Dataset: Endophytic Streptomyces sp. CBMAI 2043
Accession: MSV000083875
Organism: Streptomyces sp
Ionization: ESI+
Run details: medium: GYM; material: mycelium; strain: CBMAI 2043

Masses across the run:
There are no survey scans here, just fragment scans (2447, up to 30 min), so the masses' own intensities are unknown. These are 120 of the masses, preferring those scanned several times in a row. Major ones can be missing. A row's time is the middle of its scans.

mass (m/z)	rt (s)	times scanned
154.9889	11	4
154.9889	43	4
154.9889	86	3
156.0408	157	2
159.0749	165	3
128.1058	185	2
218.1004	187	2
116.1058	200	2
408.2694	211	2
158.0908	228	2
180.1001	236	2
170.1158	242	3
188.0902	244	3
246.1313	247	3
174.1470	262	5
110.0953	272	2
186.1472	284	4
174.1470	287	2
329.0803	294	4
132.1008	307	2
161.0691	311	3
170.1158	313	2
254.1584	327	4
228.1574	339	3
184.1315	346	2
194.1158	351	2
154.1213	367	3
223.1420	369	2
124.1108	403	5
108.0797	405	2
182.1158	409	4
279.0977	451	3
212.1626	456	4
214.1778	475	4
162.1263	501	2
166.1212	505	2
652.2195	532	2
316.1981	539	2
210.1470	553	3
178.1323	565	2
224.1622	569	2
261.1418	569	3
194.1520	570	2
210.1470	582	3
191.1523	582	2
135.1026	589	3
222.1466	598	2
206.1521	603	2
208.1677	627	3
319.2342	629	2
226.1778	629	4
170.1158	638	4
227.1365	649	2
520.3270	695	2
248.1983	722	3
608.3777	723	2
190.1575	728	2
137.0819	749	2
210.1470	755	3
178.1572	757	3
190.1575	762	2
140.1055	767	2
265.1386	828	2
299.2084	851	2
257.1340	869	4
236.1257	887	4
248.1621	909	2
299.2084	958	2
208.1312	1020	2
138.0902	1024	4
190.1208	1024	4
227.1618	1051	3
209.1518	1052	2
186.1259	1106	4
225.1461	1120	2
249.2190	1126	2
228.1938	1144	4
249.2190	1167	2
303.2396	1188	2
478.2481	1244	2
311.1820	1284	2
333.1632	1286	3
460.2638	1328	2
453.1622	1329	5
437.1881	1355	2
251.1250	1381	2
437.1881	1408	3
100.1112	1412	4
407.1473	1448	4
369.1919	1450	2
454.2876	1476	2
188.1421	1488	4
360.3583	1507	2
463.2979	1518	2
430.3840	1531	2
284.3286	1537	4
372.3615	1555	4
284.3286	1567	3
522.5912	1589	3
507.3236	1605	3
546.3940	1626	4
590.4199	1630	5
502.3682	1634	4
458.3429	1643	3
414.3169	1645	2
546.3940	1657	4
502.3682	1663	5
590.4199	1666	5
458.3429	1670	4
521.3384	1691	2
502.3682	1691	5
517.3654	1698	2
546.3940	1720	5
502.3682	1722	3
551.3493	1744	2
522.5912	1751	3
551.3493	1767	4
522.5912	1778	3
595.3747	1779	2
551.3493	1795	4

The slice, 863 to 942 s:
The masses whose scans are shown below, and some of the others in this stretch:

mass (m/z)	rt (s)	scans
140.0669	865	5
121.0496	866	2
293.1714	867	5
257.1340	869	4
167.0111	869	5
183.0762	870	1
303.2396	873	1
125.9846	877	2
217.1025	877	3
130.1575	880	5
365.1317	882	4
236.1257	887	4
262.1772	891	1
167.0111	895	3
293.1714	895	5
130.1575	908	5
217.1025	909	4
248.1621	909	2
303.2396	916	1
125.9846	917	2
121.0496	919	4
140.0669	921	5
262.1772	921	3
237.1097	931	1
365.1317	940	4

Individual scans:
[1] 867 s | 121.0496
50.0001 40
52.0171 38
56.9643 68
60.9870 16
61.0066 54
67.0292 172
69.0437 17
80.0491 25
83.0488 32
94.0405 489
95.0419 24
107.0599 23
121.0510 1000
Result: [M+H]+ of C5H4N4; best candidate, uncertain: Purine, c1ncc2nc[nH]c2n1. (p = 0.70).
Peaks: 67.0292: C3H3N2+ | 94.0405: C4H4N3+ | 121.0510: C5H5N4+ precursor
Possible structures for C5H4N4 [M+H]+ (probability): Purine, c1ncc2nc[nH]c2n1 (0.70) | 2,4,7,8-tetrazabicyclo[4.2.1]nona-1(8),2,4,6(9)-tetraene, C1=NC=Nc2cc1[nH]n2 (0.03) | none of these (0.27)

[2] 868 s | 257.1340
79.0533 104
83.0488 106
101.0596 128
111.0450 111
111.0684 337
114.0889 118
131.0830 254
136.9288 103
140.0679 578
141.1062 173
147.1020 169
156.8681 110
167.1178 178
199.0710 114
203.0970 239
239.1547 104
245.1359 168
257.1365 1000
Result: Low-mass fragments fit 111.0450 C6H7O2+.

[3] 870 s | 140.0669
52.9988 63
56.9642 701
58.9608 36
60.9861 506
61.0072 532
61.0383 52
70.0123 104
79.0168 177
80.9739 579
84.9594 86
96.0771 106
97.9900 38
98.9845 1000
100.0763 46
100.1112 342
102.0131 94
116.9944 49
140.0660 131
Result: Tentative composition C5H11NNaO2+. The call may need more than this one scan. Some main peaks are unassigned, so the spectrum may be mixed.

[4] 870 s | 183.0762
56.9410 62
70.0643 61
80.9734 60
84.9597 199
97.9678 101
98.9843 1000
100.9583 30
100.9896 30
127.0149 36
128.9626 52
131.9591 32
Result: [M+H]+ of C6H15O4P; best candidate, uncertain: Triethyl phosphate, CCOP(=O)(OCC)OCC. The call may need more than this one scan. (p = 0.53).
Peaks: 80.9734: H2O3P+ | 98.9843: H4O4P+
Possible structures for C6H15O4P [M+H]+ (probability): Triethyl phosphate, CCOP(=O)(OCC)OCC (0.53) | none of these (0.47)

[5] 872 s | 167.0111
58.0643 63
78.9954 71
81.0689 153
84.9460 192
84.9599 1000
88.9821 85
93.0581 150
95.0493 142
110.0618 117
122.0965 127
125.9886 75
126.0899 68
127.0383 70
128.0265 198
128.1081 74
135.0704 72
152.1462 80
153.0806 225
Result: Not annotated.

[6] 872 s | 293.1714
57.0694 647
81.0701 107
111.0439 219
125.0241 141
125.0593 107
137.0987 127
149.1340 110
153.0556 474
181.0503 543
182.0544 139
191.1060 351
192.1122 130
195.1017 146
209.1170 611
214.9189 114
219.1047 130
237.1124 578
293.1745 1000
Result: Neutral losses: C4H8 to 237.1124. Ranked ion formulas (unconfirmed): C17H25O4+ 0.89. If right, neutral C17H24O4, [M+H]+. Under C17H25O4+: assigned product ions: 237.1124 C13H17O4+, 209.1170 C12H17O3+, 195.1017 C11H15O3+, 191.1060 C12H15O2+, 181.0503 C9H9O4+, 153.0556 C8H9O3+, 125.0593 C7H9O2+, 125.0241 C6H5O3+, 111.0439 C6H7O2+, 81.0701 C6H9+, 57.0694 C4H9+. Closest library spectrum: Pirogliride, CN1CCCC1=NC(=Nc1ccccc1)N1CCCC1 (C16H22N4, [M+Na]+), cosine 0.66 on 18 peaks; too weak to name it.

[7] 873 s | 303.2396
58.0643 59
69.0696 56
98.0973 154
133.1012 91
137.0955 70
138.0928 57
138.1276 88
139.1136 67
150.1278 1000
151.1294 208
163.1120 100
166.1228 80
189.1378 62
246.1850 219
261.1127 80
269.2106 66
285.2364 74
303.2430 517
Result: Low-mass fragments fit 166.1228 C10H16NO+, 150.1278 C10H16N+, 138.1276 C9H16N+, 98.0973 C6H12N+, 69.0696 C5H9+, 58.0643 C3H8N+. Ranked ion formulas (unconfirmed): C19H31N2O+ 0.34.

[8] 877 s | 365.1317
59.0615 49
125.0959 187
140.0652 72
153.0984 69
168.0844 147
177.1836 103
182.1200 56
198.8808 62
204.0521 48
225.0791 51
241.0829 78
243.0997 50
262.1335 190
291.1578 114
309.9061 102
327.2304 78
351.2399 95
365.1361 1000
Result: Tentative composition C20H22NaO5+. This scan alone may not settle the call.

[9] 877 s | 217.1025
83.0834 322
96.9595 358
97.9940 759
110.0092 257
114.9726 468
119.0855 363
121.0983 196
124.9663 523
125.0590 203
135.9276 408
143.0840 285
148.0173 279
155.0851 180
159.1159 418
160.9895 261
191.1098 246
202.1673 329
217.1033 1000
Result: Low-mass fragments fit 155.0851 C12H11+, 119.0855 C9H11+.

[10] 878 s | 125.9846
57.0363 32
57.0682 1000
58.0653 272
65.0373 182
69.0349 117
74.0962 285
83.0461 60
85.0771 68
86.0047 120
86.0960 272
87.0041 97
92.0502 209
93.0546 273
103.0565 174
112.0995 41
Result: No annotation.

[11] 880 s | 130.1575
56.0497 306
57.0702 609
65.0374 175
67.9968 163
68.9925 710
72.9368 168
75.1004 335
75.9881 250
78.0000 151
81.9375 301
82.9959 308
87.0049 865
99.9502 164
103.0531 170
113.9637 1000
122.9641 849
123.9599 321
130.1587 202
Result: Tentative composition C8H20N+. This scan alone may not settle the call. Some main peaks are unassigned, so the spectrum may be mixed.

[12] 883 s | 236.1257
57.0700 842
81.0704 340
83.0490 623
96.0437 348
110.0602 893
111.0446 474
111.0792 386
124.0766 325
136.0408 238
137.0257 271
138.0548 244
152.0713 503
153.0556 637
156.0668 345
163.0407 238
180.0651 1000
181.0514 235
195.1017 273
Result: Ion C13H18NO3+, likely [M+H]+ of C13H17NO3; structure open. (p = 0.90).
Peaks: 57.0700: C4H9+ | 81.0704: C6H9+ | 83.0490: C5H7O+ | 96.0437: C5H6NO+ | 110.0602: C6H8NO+ | 111.0446: C6H7O2+ | 124.0766: C7H10NO+ | 138.0548: C7H8NO2+ | 152.0713: C8H10NO2+ | 153.0556: C8H9O3+ | 180.0651: C9H10NO3+ | 195.1017: C11H15O3+

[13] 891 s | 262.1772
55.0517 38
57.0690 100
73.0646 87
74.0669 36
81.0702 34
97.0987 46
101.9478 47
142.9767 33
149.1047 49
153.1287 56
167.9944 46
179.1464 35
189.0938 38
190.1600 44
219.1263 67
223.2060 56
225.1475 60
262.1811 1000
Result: Tentative composition C16H24NO2+.

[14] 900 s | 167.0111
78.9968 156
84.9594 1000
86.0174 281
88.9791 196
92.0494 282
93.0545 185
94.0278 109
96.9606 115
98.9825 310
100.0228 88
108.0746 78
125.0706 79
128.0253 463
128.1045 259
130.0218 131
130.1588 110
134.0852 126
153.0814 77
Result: Low-mass fragments fit 92.0494 C6H6N+.

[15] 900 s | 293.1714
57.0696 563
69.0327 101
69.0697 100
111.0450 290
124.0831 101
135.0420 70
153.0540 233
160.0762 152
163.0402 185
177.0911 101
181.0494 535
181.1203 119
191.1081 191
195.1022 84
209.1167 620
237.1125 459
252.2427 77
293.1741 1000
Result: Neutral losses: C4H8 to 237.1125. Low-mass fragments fit 69.0697 C5H9+, 57.0696 C4H9+. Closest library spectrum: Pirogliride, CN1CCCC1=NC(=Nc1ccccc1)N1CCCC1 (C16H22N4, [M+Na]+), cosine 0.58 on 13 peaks; too weak to name it.

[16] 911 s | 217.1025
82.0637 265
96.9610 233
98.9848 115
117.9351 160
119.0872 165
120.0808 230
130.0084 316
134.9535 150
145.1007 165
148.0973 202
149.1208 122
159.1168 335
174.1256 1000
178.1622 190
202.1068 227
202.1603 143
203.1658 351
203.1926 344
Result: Low-mass fragments fit 148.0973 C6H14NO3+, 145.1007 C11H13+.

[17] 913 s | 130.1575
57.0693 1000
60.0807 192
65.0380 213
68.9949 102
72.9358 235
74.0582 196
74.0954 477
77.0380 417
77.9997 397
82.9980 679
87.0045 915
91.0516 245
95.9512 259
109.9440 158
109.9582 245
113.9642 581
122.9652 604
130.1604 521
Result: Tentative composition C8H20N+. Some main peaks are unassigned, so the spectrum may be mixed.

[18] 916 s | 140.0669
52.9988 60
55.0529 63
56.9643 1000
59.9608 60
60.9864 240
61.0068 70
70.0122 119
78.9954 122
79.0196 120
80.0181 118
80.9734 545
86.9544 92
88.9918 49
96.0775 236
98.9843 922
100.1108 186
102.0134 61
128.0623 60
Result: Tentative composition C5H11NNaO2+. The call may need more than this one scan. Some main peaks are unassigned, so the spectrum may be mixed.

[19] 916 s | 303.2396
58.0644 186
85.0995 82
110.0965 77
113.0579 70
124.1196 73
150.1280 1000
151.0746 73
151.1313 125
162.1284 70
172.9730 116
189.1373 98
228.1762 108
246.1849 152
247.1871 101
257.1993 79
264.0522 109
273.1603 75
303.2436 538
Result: Ranked ion formulas (unconfirmed): C19H31N2O+ 0.56. If right, neutral C19H30N2O, [M+H]+. Under C19H31N2O+: assigned ions: 246.1849 C16H24NO+, 162.1284 C11H16N+, 150.1280 C10H16N+, 110.0965 C7H12N+, 58.0644 C3H8N+.

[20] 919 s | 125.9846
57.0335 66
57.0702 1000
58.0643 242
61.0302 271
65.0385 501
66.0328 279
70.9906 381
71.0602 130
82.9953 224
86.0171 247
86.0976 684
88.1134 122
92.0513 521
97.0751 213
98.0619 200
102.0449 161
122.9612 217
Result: Unknown.

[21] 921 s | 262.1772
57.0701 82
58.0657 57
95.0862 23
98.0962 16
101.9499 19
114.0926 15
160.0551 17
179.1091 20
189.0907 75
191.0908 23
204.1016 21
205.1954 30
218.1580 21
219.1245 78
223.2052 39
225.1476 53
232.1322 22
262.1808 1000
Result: Ion C16H24NO2+, likely [M+H]+ of C16H23NO2; structure open. (p = 0.76).
Peaks: 57.0701: C4H9+ | 58.0657: C3H8N+ | 95.0862: C7H11+ | 98.0962: C6H12N+ | 189.0907: C12H13O2+ | 204.1016: C12H14NO2+ | 219.1245: C13H17NO2+• | 232.1322: C14H18NO2+ | 262.1808: C16H24NO2+ precursor

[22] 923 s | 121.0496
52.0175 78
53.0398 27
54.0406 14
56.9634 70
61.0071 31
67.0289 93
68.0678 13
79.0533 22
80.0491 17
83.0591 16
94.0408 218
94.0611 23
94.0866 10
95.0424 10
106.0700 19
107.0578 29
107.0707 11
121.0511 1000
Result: [M+H]+ of C5H4N4; best candidate, uncertain: Purine, c1ncc2nc[nH]c2n1. (p = 0.68).
Peaks: 52.0175: C3H2N+ | 67.0289: C3H3N2+ | 94.0408: C4H4N3+ | 121.0511: C5H5N4+ precursor
Possible structures for C5H4N4 [M+H]+ (probability): Purine, c1ncc2nc[nH]c2n1 (0.68) | 2,4,7,8-tetrazabicyclo[4.2.1]nona-1(8),2,4,6(9)-tetraene, C1=NC=Nc2cc1[nH]n2 (0.03) | none of these (0.29)

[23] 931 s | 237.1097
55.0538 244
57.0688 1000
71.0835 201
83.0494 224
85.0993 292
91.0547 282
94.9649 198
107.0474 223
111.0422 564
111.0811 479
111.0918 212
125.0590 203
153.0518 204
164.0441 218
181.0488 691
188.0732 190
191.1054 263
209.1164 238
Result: Ion C13H17O4+, likely [M+H]+ of C13H16O4; structure open.

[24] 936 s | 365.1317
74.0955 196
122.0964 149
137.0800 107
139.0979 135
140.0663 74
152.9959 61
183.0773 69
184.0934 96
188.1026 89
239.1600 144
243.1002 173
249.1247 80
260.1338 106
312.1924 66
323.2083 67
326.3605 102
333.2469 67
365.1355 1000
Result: Low-mass fragments fit 139.0979 C6H11N4+, 122.0964 C8H12N+.

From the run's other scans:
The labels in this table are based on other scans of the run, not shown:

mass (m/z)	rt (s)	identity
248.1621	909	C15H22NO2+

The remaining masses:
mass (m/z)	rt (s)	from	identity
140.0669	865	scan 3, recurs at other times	tentatively C5H11NNaO2+ (the spectrum may be mixed) (perhaps background, or a peak's tail)
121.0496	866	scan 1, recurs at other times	tentatively Purine, C5H4N4 [M+H]+ (perhaps background, or a peak's tail)
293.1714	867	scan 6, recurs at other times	not assigned (perhaps background, or a peak's tail)
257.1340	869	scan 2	not assigned
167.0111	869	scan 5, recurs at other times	not assigned (perhaps background, or a peak's tail)
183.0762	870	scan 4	tentatively Triethyl phosphate, C6H15O4P [M+H]+, usually a lab contaminant
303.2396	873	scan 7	not assigned
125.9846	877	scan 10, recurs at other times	not assigned (perhaps background, or a peak's tail)
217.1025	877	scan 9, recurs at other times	not assigned (perhaps background, or a peak's tail)
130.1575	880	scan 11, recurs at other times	tentatively C8H20N+ (the spectrum may be mixed) (perhaps background, or a peak's tail)
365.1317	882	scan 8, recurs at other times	tentatively C20H22NaO5+ (perhaps background, or a peak's tail)
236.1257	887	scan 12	probably C13H17NO3 [M+H]+
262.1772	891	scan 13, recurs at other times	tentatively C16H24NO2+ (perhaps background, or a peak's tail)
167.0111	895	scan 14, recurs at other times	not assigned (perhaps background, or a peak's tail)
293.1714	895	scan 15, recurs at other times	not assigned (perhaps background, or a peak's tail)
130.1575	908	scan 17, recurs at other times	tentatively C8H20N+ (the spectrum may be mixed) (perhaps background, or a peak's tail)
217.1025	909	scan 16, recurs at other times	not assigned (perhaps background, or a peak's tail)
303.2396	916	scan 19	not assigned
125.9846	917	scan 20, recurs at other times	not assigned (perhaps background, or a peak's tail)
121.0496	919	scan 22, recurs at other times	tentatively Purine, C5H4N4 [M+H]+ (perhaps background, or a peak's tail)
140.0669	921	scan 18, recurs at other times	tentatively C5H11NNaO2+ (the spectrum may be mixed) (perhaps background, or a peak's tail)
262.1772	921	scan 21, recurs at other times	probably C16H23NO2 [M+H]+ (perhaps background, or a peak's tail)
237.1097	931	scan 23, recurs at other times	probably C13H16O4 [M+H]+ (perhaps background, or a peak's tail)
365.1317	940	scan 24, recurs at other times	not assigned (perhaps background, or a peak's tail)